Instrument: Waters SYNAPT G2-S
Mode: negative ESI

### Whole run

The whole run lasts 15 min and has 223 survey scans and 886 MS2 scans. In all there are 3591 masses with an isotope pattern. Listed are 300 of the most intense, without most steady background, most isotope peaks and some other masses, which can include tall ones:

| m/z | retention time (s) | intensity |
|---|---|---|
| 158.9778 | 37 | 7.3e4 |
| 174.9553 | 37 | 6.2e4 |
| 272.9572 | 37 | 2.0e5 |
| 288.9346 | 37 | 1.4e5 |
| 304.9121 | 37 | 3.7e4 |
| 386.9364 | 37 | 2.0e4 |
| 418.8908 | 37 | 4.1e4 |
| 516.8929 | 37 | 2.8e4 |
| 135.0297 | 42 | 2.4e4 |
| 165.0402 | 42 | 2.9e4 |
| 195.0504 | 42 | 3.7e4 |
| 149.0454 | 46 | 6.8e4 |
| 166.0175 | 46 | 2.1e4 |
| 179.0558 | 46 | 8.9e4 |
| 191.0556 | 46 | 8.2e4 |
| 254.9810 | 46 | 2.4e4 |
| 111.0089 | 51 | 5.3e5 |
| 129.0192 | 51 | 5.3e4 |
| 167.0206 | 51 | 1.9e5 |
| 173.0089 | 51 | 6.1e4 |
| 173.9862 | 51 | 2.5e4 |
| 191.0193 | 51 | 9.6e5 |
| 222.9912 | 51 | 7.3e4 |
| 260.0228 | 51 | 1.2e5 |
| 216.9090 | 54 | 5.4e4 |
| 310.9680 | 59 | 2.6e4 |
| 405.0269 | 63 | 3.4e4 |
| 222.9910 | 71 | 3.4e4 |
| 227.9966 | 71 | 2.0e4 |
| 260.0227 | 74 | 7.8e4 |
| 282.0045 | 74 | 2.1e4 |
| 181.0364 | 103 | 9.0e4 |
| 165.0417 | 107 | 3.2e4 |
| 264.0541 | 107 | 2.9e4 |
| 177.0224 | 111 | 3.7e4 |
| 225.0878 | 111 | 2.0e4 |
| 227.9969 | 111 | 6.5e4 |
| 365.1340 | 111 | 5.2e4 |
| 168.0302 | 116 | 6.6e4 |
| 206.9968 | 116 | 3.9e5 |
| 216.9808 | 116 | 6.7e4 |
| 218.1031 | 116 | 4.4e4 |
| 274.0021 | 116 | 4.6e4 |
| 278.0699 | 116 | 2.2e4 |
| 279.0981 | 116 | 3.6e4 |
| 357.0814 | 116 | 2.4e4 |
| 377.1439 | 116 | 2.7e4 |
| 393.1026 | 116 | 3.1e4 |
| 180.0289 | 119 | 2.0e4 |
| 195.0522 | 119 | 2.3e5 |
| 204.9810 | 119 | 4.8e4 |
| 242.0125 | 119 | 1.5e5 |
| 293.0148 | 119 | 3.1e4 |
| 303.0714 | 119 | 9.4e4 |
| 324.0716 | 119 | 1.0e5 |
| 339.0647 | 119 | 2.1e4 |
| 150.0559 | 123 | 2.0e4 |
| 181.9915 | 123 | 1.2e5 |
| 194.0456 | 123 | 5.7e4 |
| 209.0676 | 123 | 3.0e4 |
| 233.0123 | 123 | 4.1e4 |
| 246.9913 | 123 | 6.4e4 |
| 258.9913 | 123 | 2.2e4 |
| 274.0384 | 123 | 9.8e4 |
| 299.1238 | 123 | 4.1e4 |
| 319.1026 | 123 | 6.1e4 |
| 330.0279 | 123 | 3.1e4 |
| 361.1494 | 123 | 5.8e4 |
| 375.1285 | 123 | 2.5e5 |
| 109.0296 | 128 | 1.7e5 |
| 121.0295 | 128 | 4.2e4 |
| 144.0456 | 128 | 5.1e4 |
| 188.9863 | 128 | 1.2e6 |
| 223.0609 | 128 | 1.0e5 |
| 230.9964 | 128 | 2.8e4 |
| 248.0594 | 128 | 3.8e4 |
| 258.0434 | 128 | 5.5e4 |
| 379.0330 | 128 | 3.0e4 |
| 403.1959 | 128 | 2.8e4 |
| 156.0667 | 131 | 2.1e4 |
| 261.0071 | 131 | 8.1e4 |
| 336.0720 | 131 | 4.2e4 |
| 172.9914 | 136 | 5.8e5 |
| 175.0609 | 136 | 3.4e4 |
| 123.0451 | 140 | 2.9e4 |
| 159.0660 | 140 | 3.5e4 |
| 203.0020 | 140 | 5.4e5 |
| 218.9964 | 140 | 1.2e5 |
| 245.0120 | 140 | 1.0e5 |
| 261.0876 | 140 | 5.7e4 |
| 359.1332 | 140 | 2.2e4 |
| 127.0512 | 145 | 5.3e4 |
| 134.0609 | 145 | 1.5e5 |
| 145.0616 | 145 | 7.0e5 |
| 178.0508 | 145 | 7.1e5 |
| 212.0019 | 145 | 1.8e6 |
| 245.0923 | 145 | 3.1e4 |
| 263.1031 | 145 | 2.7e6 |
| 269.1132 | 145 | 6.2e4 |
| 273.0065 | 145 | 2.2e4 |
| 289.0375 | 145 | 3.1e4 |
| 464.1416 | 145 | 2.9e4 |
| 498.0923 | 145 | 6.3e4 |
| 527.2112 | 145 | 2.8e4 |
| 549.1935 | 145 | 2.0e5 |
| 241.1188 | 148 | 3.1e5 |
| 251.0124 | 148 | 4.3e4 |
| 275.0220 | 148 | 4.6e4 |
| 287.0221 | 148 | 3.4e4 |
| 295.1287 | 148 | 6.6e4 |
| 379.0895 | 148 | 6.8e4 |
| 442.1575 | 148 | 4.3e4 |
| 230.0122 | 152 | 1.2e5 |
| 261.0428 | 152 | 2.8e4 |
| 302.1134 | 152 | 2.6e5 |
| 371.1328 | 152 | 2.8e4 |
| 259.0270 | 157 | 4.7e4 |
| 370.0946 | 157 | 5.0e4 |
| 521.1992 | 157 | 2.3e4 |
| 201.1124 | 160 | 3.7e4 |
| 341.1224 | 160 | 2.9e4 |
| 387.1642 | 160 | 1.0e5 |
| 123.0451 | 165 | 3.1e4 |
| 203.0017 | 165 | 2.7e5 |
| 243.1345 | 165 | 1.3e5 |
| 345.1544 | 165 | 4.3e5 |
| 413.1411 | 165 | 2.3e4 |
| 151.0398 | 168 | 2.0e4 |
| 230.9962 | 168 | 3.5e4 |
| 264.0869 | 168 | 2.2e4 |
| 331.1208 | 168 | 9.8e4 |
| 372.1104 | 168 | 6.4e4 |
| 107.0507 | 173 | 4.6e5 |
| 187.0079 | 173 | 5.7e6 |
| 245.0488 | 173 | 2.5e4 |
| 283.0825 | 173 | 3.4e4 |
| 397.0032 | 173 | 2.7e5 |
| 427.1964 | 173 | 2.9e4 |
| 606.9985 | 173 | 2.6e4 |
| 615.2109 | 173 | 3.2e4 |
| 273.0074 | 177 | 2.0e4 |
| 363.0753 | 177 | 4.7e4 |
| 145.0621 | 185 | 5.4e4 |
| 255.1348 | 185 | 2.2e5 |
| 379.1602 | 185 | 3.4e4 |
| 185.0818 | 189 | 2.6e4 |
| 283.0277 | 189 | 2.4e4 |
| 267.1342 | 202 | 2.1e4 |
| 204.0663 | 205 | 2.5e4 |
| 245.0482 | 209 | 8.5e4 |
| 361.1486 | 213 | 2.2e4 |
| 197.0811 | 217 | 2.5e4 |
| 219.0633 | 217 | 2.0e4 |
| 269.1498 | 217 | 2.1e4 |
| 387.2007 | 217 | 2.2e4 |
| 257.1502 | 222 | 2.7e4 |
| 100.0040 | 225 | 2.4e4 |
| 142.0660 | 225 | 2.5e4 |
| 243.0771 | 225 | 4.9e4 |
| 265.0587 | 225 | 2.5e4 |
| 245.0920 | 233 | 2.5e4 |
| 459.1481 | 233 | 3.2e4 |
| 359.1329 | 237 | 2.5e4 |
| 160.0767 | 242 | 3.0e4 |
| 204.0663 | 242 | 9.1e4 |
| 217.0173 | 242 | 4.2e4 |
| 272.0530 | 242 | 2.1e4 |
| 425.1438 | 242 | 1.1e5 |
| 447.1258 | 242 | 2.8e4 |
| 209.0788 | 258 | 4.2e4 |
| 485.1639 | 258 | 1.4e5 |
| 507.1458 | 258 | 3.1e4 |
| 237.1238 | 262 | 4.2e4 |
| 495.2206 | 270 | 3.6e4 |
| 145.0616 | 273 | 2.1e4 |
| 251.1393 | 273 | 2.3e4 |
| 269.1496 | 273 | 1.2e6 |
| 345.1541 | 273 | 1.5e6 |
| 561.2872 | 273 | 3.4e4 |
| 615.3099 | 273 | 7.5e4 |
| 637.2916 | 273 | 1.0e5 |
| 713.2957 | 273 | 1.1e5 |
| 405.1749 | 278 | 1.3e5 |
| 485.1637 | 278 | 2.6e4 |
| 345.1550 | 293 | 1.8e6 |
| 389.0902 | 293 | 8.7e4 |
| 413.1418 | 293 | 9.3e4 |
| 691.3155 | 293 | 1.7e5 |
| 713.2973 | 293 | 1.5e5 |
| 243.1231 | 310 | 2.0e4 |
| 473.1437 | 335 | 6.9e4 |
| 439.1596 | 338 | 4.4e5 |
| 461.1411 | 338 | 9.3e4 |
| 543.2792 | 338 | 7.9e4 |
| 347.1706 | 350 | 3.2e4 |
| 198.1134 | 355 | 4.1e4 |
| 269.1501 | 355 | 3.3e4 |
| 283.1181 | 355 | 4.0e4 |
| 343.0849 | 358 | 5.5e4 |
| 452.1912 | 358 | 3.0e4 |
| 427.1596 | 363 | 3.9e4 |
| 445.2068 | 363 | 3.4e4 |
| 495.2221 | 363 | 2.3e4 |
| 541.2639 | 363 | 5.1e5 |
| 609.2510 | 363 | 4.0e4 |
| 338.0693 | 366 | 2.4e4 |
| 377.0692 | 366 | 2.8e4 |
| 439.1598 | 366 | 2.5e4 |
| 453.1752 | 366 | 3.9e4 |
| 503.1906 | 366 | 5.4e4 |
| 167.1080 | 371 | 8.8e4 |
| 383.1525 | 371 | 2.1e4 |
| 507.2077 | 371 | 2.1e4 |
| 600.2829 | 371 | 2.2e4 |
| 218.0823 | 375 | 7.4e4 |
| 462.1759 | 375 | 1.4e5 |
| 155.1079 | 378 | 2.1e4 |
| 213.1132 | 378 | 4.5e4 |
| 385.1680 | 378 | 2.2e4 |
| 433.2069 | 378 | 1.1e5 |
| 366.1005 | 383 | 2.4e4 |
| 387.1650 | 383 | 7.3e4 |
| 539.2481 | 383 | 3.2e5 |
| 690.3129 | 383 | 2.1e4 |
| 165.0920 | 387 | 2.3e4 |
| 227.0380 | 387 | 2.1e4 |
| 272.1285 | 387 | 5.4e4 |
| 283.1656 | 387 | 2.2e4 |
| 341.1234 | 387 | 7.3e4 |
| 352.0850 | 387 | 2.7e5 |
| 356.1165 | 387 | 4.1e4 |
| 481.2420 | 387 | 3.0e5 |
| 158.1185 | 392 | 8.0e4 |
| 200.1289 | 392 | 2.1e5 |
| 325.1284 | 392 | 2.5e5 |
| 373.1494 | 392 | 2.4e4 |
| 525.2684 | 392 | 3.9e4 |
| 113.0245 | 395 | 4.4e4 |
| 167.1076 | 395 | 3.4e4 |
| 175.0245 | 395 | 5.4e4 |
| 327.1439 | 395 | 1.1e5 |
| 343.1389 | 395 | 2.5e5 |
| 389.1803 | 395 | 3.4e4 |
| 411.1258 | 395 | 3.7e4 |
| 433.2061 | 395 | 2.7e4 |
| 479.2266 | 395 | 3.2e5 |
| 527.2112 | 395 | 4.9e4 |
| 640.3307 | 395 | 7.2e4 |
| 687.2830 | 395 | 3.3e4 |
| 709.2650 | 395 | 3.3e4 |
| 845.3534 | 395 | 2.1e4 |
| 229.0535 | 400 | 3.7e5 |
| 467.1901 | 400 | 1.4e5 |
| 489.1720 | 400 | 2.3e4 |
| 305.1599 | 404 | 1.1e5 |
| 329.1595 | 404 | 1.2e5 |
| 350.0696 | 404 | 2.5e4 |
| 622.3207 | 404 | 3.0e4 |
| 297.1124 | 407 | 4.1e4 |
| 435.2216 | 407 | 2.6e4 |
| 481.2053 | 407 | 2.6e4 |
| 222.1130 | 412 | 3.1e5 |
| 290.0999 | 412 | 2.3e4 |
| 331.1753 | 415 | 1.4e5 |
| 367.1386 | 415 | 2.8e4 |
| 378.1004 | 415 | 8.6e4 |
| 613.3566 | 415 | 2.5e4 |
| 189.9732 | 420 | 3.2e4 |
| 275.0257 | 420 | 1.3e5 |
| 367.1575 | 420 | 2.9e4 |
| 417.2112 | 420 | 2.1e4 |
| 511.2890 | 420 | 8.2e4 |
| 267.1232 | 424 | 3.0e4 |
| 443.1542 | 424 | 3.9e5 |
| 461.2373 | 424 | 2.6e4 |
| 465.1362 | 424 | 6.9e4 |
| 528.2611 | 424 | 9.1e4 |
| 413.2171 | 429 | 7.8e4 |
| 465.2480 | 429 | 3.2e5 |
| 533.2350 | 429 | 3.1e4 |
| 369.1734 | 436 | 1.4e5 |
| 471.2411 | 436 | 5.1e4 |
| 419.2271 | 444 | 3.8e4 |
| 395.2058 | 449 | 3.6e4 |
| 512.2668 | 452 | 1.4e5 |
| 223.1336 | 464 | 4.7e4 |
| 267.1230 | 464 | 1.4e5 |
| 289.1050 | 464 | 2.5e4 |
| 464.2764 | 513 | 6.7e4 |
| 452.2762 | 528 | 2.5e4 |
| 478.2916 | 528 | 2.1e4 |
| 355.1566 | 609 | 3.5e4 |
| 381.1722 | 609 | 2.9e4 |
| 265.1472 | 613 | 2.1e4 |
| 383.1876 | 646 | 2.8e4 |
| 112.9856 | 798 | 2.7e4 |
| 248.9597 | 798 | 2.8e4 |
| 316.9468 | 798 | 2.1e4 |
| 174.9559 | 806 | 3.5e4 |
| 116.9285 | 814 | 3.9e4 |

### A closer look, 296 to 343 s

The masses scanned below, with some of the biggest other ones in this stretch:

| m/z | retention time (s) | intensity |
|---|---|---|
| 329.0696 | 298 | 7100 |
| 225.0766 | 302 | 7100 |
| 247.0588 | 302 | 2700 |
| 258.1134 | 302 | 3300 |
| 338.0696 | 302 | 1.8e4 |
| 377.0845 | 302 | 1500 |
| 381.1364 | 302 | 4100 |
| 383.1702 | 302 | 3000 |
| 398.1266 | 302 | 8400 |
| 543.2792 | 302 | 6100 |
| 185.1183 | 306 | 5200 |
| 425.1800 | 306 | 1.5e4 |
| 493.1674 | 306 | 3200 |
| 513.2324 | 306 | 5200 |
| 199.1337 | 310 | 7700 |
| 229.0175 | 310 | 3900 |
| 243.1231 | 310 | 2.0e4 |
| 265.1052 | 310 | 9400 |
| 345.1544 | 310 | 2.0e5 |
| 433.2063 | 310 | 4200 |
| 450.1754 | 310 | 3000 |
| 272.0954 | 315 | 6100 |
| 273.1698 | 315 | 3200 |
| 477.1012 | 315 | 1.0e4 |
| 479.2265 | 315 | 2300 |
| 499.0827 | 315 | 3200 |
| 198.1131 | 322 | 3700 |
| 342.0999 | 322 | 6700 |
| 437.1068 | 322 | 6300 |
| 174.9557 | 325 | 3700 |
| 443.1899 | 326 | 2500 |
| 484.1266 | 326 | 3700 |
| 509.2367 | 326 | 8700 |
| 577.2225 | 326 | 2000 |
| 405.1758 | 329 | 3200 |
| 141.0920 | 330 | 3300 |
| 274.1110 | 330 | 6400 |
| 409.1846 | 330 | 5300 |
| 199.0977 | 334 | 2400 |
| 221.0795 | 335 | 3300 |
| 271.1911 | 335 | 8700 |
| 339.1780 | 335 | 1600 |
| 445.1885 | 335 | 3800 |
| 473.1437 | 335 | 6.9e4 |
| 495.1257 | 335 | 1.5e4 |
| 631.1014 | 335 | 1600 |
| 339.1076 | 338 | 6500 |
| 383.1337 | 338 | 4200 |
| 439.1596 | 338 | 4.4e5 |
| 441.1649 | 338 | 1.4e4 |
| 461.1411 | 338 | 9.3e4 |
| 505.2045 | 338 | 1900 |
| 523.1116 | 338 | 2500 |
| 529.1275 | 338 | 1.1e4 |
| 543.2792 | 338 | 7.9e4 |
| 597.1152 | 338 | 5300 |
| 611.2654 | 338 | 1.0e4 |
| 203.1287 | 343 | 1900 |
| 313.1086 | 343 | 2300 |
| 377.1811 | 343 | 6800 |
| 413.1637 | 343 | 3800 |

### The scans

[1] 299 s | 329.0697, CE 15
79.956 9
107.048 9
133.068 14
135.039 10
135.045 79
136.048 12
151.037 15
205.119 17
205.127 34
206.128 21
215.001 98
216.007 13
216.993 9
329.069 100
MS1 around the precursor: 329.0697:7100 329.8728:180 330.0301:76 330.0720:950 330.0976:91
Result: Tentative composition C17H13O7-. This scan alone may not settle the call. Much of the strong signal is not assigned to this ion.

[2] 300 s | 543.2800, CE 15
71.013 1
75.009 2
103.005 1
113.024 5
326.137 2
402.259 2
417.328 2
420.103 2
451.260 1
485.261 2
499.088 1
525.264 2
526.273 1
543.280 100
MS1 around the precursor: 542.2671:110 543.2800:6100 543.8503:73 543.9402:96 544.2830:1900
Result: Tentative composition C27H43O11-.

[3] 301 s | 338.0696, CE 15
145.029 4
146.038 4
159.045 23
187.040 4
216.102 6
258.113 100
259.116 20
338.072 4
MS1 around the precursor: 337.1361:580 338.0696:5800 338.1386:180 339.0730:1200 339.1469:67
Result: Precursor loses SO3 to 258.113. Formula candidates: C15H16NO6S- 0.70. If right, neutral C15H17NO6S, [M-H]-. If C15H16NO6S-: assigned ions: 258.113 C15H16NO3-, 216.102 C13H14NO2-, 187.040 C11H7O3-, 159.045 C10H7O2-. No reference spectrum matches.

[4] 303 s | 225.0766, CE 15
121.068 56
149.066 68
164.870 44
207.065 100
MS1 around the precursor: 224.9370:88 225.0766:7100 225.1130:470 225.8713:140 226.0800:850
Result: The ion is C11H13O5-.

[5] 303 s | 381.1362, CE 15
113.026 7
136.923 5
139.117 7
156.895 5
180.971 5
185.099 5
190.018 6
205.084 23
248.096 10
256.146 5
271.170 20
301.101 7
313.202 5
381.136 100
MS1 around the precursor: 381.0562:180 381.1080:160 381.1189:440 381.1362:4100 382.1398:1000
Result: Fragments with one fitting formula: 113.026 C5H5O3-. Often a marker: 113.026 (hexuronic acid or hexose fragment); isomers are possible. Formula: undetermined. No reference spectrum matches.

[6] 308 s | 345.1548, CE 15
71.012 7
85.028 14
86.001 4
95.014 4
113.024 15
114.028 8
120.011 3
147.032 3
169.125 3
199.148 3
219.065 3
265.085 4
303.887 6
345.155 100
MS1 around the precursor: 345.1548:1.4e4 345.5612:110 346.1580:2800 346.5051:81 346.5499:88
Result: Tentative composition C16H25O8-.

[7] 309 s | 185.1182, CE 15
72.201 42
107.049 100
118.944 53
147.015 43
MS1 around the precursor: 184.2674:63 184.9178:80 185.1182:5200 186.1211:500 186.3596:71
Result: The ion is C10H17O3-. Much of the strong signal is not assigned to this ion.

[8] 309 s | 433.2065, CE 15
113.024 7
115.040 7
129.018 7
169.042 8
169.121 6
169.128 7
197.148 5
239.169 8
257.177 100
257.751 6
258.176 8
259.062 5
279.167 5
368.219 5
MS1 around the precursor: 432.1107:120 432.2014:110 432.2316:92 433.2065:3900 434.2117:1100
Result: Tentative composition C20H33O10-. This spectrum alone may not be enough to confirm it.
Annotated peaks:
- 113.024: C5H5O3-
- 115.040: C5H7O3-
- 257.177: C14H25O4-

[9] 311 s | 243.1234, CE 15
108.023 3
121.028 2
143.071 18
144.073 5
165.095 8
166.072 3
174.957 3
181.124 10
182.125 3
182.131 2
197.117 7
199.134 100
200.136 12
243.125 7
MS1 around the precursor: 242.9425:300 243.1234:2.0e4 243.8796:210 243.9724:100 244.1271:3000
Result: The ion is C12H19O5-.
Annotated peaks:
- 143.071: C7H11O3-
- 181.124: C11H17O2- (CH2O3 lost)
- 199.134: C11H19O3- (CO2 lost)
- 243.125: C12H19O5- precursor

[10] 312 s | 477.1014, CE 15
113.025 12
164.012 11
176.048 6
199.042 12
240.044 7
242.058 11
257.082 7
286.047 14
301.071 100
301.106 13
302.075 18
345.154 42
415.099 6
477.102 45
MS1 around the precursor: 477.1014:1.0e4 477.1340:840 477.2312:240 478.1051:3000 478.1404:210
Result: Likely formula C22H22O12 ([M-H]-, ion C22H21O12-).
Annotated peaks:
- 113.025: C5H5O3-
- 257.082: C15H13O4-
- 301.071: C16H13O6-
- 477.102: C22H21O12- precursor
Candidates for C22H22O12 [M-H]-, with the chance of each:
- Hesperetin 7-O-glucuronide, COc1ccc(C2CC(=O)c3c(O)cc(OC4OC(C(=O)O)C(O)C(O)C4O)cc3O2)cc1O: 10%
- something else: 90%

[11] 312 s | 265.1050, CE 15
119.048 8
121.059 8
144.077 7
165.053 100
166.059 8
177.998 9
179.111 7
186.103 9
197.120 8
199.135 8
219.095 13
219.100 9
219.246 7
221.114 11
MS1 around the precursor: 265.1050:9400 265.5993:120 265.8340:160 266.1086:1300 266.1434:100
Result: The ion is C12H18NaO5-. Another ion of the same compound would help confirm this.
Annotated peaks:
- 119.048: C6H8NaO-
- 165.053: C7H10NaO3-
- 219.100: C11H16NaO3- (CH2O2 lost)
- 221.114: C11H18NaO3- (CO2 lost)

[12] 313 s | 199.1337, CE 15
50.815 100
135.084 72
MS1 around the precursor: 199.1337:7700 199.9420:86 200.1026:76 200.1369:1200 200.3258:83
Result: Elutes with scan 9, whose fragments include this mass, so it may be a piece formed before the scan. Going by this scan only: Tentative composition C11H19O3-. This scan alone may not settle the call. Much of the strong signal is not assigned to this ion.

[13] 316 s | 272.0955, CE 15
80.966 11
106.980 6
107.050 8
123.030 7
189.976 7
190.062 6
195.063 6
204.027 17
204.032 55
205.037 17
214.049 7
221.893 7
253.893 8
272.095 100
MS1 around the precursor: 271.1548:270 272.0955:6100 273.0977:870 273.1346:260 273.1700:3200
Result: Precursor loses C5H8 to 204.032. Formula: undetermined. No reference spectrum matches.

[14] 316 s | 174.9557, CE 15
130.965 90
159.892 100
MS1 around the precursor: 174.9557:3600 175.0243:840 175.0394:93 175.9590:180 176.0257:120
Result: The ion is CH5O6P2-. This scan alone may not settle the call.

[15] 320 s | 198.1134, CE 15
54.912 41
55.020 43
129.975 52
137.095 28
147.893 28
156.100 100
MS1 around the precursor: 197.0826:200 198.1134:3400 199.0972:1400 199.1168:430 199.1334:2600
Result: Tentative composition C10H16NO3-. This scan alone may not settle the call. Much of the strong signal is not assigned to this ion.

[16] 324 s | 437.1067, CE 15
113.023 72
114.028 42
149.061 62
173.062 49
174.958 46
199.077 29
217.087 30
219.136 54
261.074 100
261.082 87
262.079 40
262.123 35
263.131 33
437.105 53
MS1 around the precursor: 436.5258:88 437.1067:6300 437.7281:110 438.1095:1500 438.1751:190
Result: Precursor loses C6H8O6 to 261.074. Formula: undetermined. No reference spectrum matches.

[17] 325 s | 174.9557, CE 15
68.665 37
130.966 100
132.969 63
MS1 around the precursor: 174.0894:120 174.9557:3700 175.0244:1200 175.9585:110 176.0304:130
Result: Likely formula CH6O6P2 ([M-H]-, ion CH5O6P2-). This scan alone may not settle the call.
Annotated peaks:
- 130.966: H5O4P2- (CO2 lost)
Candidates for CH6O6P2 [M-H]-, with the chance of each:
- Medronic acid, O=P(O)(O)CP(=O)(O)O: 39%
- something else: 61%

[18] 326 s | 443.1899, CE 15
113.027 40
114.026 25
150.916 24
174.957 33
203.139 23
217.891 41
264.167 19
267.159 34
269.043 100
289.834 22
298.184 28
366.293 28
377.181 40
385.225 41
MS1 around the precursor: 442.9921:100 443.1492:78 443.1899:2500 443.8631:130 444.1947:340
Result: Precursor loses C6H8O6 to 267.159. Formula: undetermined. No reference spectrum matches.

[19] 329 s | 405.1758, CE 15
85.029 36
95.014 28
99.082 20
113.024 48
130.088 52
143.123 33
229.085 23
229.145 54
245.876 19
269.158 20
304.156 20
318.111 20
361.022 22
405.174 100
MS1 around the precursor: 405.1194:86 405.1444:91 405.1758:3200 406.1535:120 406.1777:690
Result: Tentative composition C18H29O10-.
Annotated peaks:
- 85.029: C4H5O2-
- 95.014: C5H3O2-
- 99.082: C6H11O-
- 113.024: C5H5O3-
- 229.145: C12H21O4-
- 269.158: C11H25O7-
- 405.174: C18H29O10- precursor

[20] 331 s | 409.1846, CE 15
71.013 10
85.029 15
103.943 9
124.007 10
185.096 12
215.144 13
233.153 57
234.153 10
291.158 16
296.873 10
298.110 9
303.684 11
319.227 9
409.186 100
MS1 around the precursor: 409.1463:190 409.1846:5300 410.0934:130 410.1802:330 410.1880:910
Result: Tentative composition C21H29O8-. This scan alone may not settle the call.
Annotated peaks:
- 71.013: C3H3O2-
- 85.029: C4H5O2-
- 185.096: C13H13O-
- 215.144: C15H19O-
- 233.153: C15H21O2-
- 291.158: C17H23O4-
- 409.186: C21H29O8- precursor

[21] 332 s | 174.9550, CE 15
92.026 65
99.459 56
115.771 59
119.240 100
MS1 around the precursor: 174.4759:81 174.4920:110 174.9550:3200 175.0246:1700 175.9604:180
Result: Tentative composition CH5O6P2-. This scan alone may not settle the call. Much of the strong signal is not assigned to this ion.

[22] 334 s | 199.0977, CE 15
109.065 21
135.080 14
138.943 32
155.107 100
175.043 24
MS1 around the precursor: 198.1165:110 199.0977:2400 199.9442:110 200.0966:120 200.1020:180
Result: Likely formula C10H16O4 ([M-H]-, ion C10H15O4-).
Annotated peaks:
- 109.065: C7H9O- (C3H6O3 lost)
- 135.080: C9H11O- (CH2O2 + H2O lost)
- 155.107: C9H15O2- (CO2 lost)
Candidates for C10H16O4 [M-H]-, with the chance of each:
- Camphoric acid, CC1(C(=O)O)CCC(C(=O)O)C1(C)C: 26%
- something else: 74%

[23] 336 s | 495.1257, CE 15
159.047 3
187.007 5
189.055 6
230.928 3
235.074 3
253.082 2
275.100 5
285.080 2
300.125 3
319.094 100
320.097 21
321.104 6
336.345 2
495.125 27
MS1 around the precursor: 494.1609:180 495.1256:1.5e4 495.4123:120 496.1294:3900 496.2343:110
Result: Likely formula C24H26O10 ([M+Na-2H]-, ion C24H24NaO10-). Another ion of the same compound would help confirm this.
Annotated peaks:
- 189.055: C11H9O3-
- 319.094: C18H16NaO4-
- 495.125: C24H24NaO10- precursor

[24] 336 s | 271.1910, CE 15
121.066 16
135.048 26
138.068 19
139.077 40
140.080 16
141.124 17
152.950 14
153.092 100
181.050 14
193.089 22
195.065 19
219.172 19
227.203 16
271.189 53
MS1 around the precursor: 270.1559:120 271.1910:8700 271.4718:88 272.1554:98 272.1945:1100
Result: Precursor loses CO2 to 227.203. Formula candidates: C15H27O4- 0.47. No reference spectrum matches.

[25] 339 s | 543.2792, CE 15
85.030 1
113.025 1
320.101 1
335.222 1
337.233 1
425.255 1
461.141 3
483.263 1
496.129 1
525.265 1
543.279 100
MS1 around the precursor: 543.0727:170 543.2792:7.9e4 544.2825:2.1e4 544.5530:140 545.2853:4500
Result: Fragments with one fitting formula: 113.025 C5H5O3-, 85.030 C4H5O2-. Often a marker: 113.025 (hexuronic acid or hexose fragment); isomers are possible. Formula: undetermined. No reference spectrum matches.

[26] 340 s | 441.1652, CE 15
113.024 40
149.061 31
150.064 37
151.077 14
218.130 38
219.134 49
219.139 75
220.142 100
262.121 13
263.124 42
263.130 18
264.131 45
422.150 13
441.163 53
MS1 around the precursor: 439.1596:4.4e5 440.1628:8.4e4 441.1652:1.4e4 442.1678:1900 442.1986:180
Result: Formula candidates: C23H25N2O7- 0.24. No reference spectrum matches.

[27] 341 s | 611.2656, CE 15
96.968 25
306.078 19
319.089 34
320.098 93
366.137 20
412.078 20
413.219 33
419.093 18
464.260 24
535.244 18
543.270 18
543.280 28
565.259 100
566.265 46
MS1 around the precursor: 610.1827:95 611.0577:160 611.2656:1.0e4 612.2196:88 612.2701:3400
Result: Precursor loses CH2O2 to 565.259. Formula: undetermined. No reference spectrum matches.

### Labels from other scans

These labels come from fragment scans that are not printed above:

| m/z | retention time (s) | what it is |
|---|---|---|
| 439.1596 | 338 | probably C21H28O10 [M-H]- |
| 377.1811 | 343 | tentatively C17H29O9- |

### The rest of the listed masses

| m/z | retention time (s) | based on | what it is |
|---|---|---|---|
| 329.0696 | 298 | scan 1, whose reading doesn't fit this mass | not assigned |
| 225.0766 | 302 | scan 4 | probably C11H13O5- |
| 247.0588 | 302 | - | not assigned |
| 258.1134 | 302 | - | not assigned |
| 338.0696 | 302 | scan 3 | not assigned |
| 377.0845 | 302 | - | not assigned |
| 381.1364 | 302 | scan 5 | not assigned |
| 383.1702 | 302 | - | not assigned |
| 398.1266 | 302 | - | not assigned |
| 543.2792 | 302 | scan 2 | tentatively C27H43O11- |
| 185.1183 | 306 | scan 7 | probably C10H17O3- (the spectrum may be mixed) |
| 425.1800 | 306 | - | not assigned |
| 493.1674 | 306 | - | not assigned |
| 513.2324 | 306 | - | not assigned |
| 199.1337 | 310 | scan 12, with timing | C11H19O3-, probably an in-source fragment of the molecule that gives 243.1231 (C12H19O5-) |
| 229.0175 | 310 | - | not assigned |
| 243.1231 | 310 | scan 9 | C12H19O5- |
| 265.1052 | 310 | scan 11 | probably C12H18NaO5- |
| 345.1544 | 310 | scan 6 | tentatively C16H25O8- |
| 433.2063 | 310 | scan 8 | tentatively C20H33O10- |
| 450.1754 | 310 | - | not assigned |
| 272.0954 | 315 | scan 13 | not assigned |
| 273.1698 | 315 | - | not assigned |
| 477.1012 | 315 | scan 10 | probably C22H22O12 [M-H]- |
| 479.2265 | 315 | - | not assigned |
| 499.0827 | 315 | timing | probably [M+Na-2H]- of the molecule that gives 477.1012 (C22H22O12) |
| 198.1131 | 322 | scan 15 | tentatively C10H16NO3- (the spectrum may be mixed) |
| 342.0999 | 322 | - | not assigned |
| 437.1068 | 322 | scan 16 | not assigned |
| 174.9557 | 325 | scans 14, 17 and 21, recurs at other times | probably CH6O6P2 [M-H]- (perhaps background, or a peak's tail) |
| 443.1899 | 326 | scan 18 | not assigned |
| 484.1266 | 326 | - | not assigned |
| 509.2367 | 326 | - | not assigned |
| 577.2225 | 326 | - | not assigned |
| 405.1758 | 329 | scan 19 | tentatively C18H29O10- |
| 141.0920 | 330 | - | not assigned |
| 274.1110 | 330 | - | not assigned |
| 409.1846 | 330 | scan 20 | tentatively C21H29O8- |
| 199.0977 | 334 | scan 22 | probably C10H16O4 [M-H]- |
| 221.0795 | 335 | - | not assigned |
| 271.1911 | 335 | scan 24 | not assigned |
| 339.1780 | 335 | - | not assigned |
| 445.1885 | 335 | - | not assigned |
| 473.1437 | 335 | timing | probably [M-H]- of the molecule that gives 495.1257 (C24H26O10) |
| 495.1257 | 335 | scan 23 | probably C24H26O10 [M+Na-2H]- |
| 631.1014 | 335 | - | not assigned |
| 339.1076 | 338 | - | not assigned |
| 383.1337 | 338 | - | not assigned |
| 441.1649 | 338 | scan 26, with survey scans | probably an isotope peak of 439.1596 |
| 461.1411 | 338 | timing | probably [M+Na-2H]- of the molecule that gives 439.1596 (C21H28O10) |
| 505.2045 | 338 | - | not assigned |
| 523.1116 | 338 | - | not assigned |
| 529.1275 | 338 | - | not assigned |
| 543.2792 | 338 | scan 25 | not assigned |
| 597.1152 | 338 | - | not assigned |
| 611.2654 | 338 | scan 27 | not assigned |
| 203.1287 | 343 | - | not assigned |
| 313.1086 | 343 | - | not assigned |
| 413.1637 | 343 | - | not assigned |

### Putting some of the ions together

- At 315 s, 2 masses probably come from one molecule, C22H22O12: 477.1012 [M-H]- and 499.0827 [M+Na-2H]-.
- At 335 s, 2 masses probably come from one molecule, C24H26O10: 495.1257 [M+Na-2H]- and 473.1437 [M-H]-.
- At 338 s, 2 masses probably come from one molecule, C21H28O10: 439.1596 [M-H]- and 461.1411 [M+Na-2H]-.